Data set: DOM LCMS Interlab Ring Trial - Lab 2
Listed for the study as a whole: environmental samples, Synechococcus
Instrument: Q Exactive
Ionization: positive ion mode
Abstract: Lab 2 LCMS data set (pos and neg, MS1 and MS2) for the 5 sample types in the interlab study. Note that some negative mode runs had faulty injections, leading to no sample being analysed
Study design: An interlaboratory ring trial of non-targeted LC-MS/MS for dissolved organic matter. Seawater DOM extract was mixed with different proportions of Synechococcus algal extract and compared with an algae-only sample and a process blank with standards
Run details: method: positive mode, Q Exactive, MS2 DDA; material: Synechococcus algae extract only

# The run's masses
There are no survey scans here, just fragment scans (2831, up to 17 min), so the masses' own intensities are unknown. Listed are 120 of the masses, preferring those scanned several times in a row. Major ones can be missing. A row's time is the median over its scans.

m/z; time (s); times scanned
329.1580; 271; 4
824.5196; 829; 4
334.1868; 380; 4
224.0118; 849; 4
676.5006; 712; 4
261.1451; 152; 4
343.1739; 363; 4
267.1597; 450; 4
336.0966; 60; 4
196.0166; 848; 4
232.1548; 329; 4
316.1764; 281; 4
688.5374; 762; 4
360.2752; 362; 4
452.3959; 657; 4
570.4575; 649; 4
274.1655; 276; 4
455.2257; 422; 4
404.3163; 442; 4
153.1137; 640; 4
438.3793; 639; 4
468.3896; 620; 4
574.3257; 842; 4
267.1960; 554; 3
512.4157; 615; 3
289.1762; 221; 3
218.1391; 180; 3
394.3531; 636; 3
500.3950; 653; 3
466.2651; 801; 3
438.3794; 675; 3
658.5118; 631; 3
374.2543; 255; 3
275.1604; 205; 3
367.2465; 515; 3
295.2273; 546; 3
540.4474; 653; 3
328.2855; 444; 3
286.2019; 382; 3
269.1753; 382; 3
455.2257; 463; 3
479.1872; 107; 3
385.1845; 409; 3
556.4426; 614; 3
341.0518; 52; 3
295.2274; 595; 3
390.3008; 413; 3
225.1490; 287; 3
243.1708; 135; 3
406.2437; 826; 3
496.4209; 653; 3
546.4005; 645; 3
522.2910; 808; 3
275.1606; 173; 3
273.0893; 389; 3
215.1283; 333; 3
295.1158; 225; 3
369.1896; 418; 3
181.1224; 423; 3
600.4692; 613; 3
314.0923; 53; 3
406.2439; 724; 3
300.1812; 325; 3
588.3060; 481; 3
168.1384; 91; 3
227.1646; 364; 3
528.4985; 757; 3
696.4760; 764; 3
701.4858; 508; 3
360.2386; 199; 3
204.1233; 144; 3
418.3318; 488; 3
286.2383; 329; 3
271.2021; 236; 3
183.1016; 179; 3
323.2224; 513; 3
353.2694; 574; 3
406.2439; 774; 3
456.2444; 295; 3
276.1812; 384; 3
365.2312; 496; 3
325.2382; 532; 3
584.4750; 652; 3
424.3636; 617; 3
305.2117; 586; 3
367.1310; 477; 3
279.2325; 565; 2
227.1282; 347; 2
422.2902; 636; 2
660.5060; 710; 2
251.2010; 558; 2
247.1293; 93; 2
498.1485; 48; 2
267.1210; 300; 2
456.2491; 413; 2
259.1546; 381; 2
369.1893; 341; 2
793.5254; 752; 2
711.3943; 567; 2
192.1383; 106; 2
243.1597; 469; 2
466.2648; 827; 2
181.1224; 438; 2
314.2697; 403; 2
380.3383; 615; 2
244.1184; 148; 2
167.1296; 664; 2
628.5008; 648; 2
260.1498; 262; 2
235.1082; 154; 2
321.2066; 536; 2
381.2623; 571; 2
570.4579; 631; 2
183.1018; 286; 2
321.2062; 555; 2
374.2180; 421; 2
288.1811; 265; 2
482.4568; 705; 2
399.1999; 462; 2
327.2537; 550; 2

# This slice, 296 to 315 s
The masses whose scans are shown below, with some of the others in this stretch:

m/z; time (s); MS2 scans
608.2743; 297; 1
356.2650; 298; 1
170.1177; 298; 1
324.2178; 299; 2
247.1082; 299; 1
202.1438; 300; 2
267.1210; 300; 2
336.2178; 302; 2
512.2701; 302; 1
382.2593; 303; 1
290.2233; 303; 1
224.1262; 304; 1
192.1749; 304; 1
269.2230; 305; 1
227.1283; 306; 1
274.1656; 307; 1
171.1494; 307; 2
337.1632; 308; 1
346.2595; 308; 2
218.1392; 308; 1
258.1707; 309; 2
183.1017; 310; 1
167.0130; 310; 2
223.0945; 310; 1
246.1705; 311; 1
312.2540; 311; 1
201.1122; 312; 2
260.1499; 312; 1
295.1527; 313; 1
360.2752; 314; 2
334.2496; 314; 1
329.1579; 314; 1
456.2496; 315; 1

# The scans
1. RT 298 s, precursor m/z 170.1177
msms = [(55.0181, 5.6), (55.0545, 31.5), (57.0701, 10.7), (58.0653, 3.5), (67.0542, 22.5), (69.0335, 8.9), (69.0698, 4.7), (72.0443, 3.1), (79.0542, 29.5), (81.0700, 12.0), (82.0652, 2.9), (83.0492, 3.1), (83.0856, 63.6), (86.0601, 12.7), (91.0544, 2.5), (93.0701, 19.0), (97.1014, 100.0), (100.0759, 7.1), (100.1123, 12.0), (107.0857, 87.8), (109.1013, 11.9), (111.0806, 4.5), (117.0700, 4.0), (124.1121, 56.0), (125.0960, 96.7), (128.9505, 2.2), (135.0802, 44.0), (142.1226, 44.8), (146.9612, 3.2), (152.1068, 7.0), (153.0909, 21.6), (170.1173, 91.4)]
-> Composition C9H16NO2+; not identified further. Possibly formed in the source. Estimated probability 1.00.
Annotated peaks:
- 55.0181 = C3H3O+
- 55.0545 = C4H7+
- 57.0701 = C4H9+
- 67.0542 = C5H7+
- 69.0335 = C4H5O+
- 69.0698 = C5H9+
- 79.0542 = C6H7+
- 81.0700 = C6H9+
- 83.0856 = C6H11+
- 86.0601 = C4H8NO+
- 93.0701 = C7H9+
- 97.1014 = C7H13+
- 100.0759 = C5H10NO+
- 100.1123 = C6H14N+
- 107.0857 = C8H11+
- 109.1013 = C8H13+
- 111.0806 = C7H11O+
- 117.0700 = C9H9+
- 124.1121 = C8H14N+
- 135.0802 = C9H11O+
- 142.1226 = C8H16NO+
- 152.1068 = C9H14NO+
- 153.0909 = C9H13O2+
- 170.1173 = C9H16NO2+ (precursor)

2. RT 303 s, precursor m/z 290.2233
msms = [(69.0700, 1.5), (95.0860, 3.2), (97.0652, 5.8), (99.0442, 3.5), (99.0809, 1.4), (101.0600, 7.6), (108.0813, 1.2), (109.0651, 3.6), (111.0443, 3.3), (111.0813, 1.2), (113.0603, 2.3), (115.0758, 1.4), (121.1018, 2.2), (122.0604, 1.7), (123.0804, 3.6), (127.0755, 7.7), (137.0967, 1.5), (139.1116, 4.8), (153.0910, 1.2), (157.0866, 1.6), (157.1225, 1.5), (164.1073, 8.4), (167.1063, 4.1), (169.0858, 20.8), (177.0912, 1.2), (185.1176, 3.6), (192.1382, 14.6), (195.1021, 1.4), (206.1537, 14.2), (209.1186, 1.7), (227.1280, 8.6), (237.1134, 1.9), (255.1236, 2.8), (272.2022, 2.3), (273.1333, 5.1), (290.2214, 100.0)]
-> Low-mass fragments fit 164.1073 C10H14NO+, 139.1116 C9H15O+, 122.0604 C7H8NO+, 109.0651 C7H9O+, 108.0813 C7H10N+, 99.0809 C6H11O+, 97.0652 C6H9O+, 95.0860 C7H11+, 69.0700 C5H9+.

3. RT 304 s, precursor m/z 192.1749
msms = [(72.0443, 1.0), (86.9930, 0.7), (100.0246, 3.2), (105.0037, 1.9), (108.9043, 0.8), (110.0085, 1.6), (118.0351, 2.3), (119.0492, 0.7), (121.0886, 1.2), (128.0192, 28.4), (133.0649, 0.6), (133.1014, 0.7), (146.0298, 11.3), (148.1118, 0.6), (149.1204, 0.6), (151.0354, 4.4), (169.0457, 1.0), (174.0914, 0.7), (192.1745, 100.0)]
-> Best ion formula, uncertain: C13H22N+. The call may need more than this one scan.

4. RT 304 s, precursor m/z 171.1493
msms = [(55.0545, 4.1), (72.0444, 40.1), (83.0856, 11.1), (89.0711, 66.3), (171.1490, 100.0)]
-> Ion C9H19N2O+, likely [M+H]+ of C9H18N2O; structure open. Estimated probability 0.91.
Possible structures for C9H18N2O [M+H]+ (probability):
- 3-Cyclohexyl-1,1-dimethylurea, CN(C)C(=O)NC1CCCCC1 0.28
- other 0.72
Annotated peaks:
- 55.0545 = C4H7+
- 72.0444 = C3H6NO+
- 83.0856 = C6H11+
- 89.0711 = C3H9N2O+
- 171.1490 = C9H19N2O+ (precursor)

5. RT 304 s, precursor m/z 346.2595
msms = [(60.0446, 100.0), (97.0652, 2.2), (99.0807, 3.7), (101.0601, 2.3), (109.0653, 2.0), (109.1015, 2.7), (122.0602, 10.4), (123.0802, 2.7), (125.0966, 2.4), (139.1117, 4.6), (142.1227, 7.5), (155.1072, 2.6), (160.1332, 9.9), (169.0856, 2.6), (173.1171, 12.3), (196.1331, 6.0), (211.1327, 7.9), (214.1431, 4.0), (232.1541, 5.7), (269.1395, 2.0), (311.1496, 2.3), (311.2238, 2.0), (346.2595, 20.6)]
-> Formula candidates: C18H36NO5+ 0.72. Assuming C18H36NO5+: fragment formulas: 232.1541 C11H22NO4+, 173.1171 C9H17O3+, 160.1332 C8H18NO2+, 142.1227 C8H16NO+, 139.1117 C9H15O+, 122.0602 C7H8NO+, 60.0446 C2H6NO+.

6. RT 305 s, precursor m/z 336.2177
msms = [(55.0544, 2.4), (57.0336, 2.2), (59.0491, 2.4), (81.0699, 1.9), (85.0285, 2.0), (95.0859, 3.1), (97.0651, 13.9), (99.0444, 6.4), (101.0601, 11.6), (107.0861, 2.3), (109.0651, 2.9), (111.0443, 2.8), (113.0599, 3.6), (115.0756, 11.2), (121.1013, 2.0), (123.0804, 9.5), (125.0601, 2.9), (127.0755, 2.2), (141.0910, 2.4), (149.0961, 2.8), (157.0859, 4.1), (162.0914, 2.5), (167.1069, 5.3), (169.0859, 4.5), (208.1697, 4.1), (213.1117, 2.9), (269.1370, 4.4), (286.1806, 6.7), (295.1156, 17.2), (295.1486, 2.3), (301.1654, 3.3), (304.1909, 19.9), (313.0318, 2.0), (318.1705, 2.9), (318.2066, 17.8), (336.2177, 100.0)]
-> Ion C19H30NO4+, likely [M+H]+ of C19H29NO4; structure open. Estimated probability 0.83.
Annotated peaks:
- 55.0544 = C4H7+
- 57.0336 = C3H5O+
- 59.0491 = C3H7O+
- 81.0699 = C6H9+
- 85.0285 = C4H5O2+
- 95.0859 = C7H11+
- 97.0651 = C6H9O+
- 99.0444 = C5H7O2+
- 101.0601 = C5H9O2+
- 107.0861 = C8H11+
- 109.0651 = C7H9O+
- 111.0443 = C6H7O2+
- 113.0599 = C6H9O2+
- 115.0756 = C6H11O2+
- 125.0601 = C7H9O2+
- 127.0755 = C7H11O2+
- 141.0910 = C8H13O2+
- 149.0961 = C10H13O+
- 157.0859 = C8H13O3+
- 162.0914 = C10H12NO+
- 167.1069 = C10H15O2+
- 169.0859 = C9H13O3+
- 208.1697 = C13H22NO+
- 213.1117 = C11H17O4+
- 286.1806 = C18H24NO2+
- 304.1909 = C18H26NO3+
- 318.2066 = C19H28NO3+
- 336.2177 = C19H30NO4+ (precursor)

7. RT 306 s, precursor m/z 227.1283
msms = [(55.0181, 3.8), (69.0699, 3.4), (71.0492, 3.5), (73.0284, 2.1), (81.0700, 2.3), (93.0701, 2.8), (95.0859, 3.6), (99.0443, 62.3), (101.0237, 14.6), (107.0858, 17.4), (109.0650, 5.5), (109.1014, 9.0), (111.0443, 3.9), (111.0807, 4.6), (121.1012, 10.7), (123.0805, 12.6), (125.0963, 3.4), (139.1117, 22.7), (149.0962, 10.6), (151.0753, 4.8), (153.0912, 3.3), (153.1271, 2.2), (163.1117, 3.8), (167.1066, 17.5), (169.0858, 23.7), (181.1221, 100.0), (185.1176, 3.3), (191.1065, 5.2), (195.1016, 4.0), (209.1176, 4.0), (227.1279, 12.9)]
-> Composition C12H19O4+; not identified further. Estimated probability 1.00.
Annotated peaks:
- 99.0443 = C5H7O2+
- 101.0237 = C4H5O3+
- 107.0858 = C8H11+
- 109.0650 = C7H9O+
- 109.1014 = C8H13+
- 111.0807 = C7H11O+
- 139.1117 = C9H15O+
- 149.0962 = C10H13O+
- 151.0753 = C9H11O2+
- 167.1066 = C10H15O2+
- 169.0858 = C9H13O3+
- 181.1221 = C11H17O2+
- 191.1065 = C12H15O2+
- 209.1176 = C12H17O3+
- 227.1279 = C12H19O4+ (precursor)

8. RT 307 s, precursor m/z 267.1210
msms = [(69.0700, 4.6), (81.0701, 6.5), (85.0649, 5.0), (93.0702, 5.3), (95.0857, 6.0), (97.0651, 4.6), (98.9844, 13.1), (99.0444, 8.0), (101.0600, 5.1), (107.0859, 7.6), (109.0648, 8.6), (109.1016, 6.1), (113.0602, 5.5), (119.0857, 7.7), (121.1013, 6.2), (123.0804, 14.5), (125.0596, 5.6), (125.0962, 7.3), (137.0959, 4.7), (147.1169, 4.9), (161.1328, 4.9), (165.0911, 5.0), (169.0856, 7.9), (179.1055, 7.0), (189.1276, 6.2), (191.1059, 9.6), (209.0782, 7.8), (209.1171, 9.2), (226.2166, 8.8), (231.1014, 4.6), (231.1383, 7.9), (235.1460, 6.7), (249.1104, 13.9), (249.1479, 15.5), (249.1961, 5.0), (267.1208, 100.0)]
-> Best ion formula, uncertain: C12H20NaO5+. The call may need more than this one scan. Estimated probability 0.59.
Annotated peaks:
- 69.0700 = C5H9+
- 81.0701 = C6H9+
- 85.0649 = C5H9O+
- 93.0702 = C7H9+
- 95.0857 = C7H11+
- 97.0651 = C6H9O+
- 99.0444 = C5H7O2+
- 101.0600 = C5H9O2+
- 107.0859 = C8H11+
- 109.0648 = C7H9O+
- 109.1016 = C8H13+
- 113.0602 = C6H9O2+
- 119.0857 = C9H11+
- 125.0596 = C7H9O2+
- 147.1169 = C11H15+
- 165.0911 = C10H13O2+
- 169.0856 = C9H13O3+
- 191.1059 = C12H15O2+
- 209.0782 = C9H14NaO4+
- 209.1171 = C12H17O3+
- 249.1104 = C12H18NaO4+
- 267.1208 = C12H20NaO5+ (precursor)

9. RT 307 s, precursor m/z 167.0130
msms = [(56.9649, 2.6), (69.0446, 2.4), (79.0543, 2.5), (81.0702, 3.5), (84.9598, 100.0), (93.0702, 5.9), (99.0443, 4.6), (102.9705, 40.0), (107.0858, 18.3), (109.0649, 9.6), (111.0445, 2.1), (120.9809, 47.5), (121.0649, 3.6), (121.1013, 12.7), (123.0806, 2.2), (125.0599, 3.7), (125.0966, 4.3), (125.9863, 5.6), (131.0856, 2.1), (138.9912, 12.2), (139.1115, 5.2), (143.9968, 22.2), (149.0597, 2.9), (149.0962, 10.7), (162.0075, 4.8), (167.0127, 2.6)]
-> Likely inorganic or metal-containing ion. A better scan would help confirm this. Estimated probability 0.78.

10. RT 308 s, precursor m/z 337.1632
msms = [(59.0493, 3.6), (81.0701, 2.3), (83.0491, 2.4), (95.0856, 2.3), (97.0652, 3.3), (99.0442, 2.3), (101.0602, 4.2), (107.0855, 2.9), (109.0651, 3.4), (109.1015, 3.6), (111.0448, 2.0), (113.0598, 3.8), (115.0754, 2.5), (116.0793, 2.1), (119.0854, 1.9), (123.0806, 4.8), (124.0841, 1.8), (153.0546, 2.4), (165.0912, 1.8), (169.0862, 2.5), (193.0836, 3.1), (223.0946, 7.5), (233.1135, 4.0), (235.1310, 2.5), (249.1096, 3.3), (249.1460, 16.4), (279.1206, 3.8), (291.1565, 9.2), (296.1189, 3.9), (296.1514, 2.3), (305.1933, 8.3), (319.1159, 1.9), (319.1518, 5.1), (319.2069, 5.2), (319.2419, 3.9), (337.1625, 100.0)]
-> Best ion formula, uncertain: C16H26NaO6+. Estimated probability 0.57.
Annotated peaks:
- 59.0493 = C3H7O+
- 81.0701 = C6H9+
- 83.0491 = C5H7O+
- 95.0856 = C7H11+
- 97.0652 = C6H9O+
- 99.0442 = C5H7O2+
- 101.0602 = C5H9O2+
- 107.0855 = C8H11+
- 109.0651 = C7H9O+
- 109.1015 = C8H13+
- 111.0448 = C6H7O2+
- 113.0598 = C6H9O2+
- 115.0754 = C6H11O2+
- 119.0854 = C9H11+
- 153.0546 = C8H9O3+
- 165.0912 = C10H13O2+
- 169.0862 = C9H13O3+
- 193.0836 = C9H14NaO3+
- 223.0946 = C10H16NaO4+
- 235.1310 = C12H20NaO3+
- 249.1096 = C12H18NaO4+
- 249.1460 = C13H22NaO3+
- 279.1206 = C13H20NaO5+
- 291.1565 = C15H24NaO4+
- 319.1518 = C16H24NaO5+
- 337.1625 = C16H26NaO6+ (precursor)

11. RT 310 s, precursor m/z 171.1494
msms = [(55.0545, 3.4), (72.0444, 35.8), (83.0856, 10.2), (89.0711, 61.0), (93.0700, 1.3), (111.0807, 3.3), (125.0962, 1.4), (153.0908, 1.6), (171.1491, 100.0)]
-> [M+H]+ of C9H18N2O; a weak lead is 3-Cyclohexyl-1,1-dimethylurea, CN(C)C(=O)NC1CCCCC1 or something close to it. Estimated probability 0.57.
Possible structures for C9H18N2O [M+H]+ (probability):
- 3-Cyclohexyl-1,1-dimethylurea, CN(C)C(=O)NC1CCCCC1 0.33
- other 0.67
Annotated peaks:
- 55.0545 = C4H7+
- 72.0444 = C3H6NO+
- 83.0856 = C6H11+
- 89.0711 = C3H9N2O+
- 111.0807 = C7H11O+
- 171.1491 = C9H19N2O+ (precursor)

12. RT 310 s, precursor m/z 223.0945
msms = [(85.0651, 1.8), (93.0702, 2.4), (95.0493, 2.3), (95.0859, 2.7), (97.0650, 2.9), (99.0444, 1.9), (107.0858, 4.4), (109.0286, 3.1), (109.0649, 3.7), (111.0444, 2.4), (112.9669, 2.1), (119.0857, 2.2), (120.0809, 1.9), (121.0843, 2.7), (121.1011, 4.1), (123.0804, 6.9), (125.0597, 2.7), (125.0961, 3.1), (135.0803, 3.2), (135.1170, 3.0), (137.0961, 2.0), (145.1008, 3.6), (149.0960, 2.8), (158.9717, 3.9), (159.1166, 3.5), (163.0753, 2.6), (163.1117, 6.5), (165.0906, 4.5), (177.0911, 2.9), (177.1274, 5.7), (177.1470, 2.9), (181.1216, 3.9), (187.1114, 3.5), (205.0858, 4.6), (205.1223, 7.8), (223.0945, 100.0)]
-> Low-mass fragments fit 163.1117 C11H15O+, 149.0960 C10H13O+, 145.1008 C11H13+, 135.0803 C9H11O+, 125.0597 C7H9O2+, 120.0809 C8H10N+, 111.0444 C6H7O2+, 109.0649 C7H9O+, 107.0858 C8H11+, 99.0444 C5H7O2+, 97.0650 C6H9O+, 95.0859 C7H11+, 95.0493 C6H7O+, 93.0702 C7H9+, 85.0651 C5H9O+.

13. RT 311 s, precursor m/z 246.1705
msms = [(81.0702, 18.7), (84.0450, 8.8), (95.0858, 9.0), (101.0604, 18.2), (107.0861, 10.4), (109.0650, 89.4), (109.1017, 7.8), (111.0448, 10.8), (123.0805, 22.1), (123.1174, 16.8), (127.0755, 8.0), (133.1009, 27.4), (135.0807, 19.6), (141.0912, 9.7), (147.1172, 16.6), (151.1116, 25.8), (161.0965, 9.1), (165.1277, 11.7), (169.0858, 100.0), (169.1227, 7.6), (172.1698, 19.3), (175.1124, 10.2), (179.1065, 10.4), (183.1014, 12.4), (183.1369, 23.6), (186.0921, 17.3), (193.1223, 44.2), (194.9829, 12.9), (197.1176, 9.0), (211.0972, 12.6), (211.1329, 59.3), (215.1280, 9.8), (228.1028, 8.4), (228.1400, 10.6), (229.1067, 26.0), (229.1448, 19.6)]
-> Ion C12H24NO4+, likely [M+NH4]+ of C12H20O4; structure open. Estimated probability 0.90.
Annotated peaks:
- 81.0702 = C6H9+
- 95.0858 = C7H11+
- 101.0604 = C5H9O2+
- 107.0861 = C8H11+
- 109.0650 = C7H9O+
- 109.1017 = C8H13+
- 111.0448 = C6H7O2+
- 123.1174 = C9H15+
- 127.0755 = C7H11O2+
- 133.1009 = C10H13+
- 135.0807 = C9H11O+
- 141.0912 = C8H13O2+
- 147.1172 = C11H15+
- 151.1116 = C10H15O+
- 161.0965 = C11H13O+
- 165.1277 = C11H17O+
- 169.0858 = C9H13O3+
- 169.1227 = C10H17O2+
- 172.1698 = C10H22NO+
- 175.1124 = C12H15O+
- 179.1065 = C11H15O2+
- 183.1014 = C10H15O3+
- 193.1223 = C12H17O2+
- 197.1176 = C11H17O3+
- 211.1329 = C12H19O3+
- 215.1280 = C11H19O4+

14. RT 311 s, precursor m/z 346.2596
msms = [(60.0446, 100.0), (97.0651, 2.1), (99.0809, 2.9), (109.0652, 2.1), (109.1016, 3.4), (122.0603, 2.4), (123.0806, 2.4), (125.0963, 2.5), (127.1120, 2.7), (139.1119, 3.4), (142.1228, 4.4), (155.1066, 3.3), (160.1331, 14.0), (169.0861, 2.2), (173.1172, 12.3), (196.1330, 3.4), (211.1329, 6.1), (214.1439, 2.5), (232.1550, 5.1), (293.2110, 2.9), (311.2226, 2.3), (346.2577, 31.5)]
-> Formula candidates: C18H36NO5+ 0.80. Assuming C18H36NO5+: peaks explained: 232.1550 C11H22NO4+, 173.1172 C9H17O3+, 160.1331 C8H18NO2+, 142.1228 C8H16NO+, 60.0446 C2H6NO+.

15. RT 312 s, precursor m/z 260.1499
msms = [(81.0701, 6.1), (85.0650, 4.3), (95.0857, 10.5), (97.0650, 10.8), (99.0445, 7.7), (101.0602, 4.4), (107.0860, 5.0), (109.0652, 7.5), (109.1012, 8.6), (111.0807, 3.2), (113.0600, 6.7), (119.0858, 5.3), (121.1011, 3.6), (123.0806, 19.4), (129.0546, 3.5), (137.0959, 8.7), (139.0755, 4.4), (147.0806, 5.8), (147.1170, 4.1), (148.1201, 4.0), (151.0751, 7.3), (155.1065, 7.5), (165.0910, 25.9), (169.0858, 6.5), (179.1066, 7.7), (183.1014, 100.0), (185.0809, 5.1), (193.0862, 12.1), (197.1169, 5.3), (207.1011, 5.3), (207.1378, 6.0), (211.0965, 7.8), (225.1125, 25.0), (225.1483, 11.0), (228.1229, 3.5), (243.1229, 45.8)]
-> Ion C12H22NO5+, likely [M+NH4]+ of C12H18O5; structure open. Estimated probability 0.96.
Annotated peaks:
- 81.0701 = C6H9+
- 85.0650 = C5H9O+
- 95.0857 = C7H11+
- 97.0650 = C6H9O+
- 99.0445 = C5H7O2+
- 101.0602 = C5H9O2+
- 107.0860 = C8H11+
- 109.0652 = C7H9O+
- 109.1012 = C8H13+
- 113.0600 = C6H9O2+
- 119.0858 = C9H11+
- 139.0755 = C8H11O2+
- 147.0806 = C10H11O+
- 147.1170 = C11H15+
- 151.0751 = C9H11O2+
- 155.1065 = C9H15O2+
- 165.0910 = C10H13O2+
- 169.0858 = C9H13O3+
- 179.1066 = C11H15O2+
- 183.1014 = C10H15O3+
- 185.0809 = C9H13O4+
- 193.0862 = C11H13O3+
- 197.1169 = C11H17O3+
- 207.1011 = C12H15O3+
- 211.0965 = C11H15O4+
- 225.1125 = C12H17O4+
- 243.1229 = C12H19O5+

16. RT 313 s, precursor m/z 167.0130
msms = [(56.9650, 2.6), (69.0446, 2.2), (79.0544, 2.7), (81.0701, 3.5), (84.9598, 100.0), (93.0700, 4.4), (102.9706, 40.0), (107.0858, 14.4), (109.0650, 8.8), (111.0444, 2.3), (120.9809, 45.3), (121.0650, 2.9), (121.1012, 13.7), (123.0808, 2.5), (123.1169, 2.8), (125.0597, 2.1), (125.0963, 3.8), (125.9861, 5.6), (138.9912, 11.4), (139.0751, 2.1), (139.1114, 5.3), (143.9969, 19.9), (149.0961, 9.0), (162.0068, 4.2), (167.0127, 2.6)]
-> Likely inorganic or metal-containing ion. A better scan would help confirm this. Estimated probability 0.78.

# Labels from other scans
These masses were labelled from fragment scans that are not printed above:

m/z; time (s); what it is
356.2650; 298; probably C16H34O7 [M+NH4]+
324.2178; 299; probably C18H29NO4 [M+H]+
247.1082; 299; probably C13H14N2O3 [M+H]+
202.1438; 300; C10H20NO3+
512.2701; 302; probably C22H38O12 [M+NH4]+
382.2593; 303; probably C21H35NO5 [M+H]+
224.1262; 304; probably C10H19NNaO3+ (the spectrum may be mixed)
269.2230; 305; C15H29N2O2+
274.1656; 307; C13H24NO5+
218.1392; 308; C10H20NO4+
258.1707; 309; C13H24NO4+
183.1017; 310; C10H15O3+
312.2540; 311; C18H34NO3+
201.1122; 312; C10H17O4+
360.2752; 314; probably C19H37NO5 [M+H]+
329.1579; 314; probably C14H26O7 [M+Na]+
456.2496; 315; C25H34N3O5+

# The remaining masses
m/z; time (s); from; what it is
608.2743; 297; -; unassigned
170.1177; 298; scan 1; C9H16NO2+
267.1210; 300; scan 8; tentatively C12H20NaO5+
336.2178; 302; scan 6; probably C19H29NO4 [M+H]+
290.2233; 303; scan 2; unassigned
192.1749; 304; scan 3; tentatively C13H22N+
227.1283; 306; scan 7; C12H19O4+
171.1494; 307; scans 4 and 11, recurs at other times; tentatively 3-Cyclohexyl-1,1-dimethylurea or an isomer, C9H18N2O [M+H]+ (perhaps background, or a peak's tail)
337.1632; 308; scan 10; tentatively C16H26NaO6+
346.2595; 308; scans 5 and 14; unassigned
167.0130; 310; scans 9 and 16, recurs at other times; probably an inorganic or metal-containing ion (perhaps background, or a peak's tail)
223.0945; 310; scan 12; unassigned
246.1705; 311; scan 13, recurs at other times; probably C12H20O4 [M+NH4]+ (perhaps background, or a peak's tail)
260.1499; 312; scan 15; probably C12H18O5 [M+NH4]+
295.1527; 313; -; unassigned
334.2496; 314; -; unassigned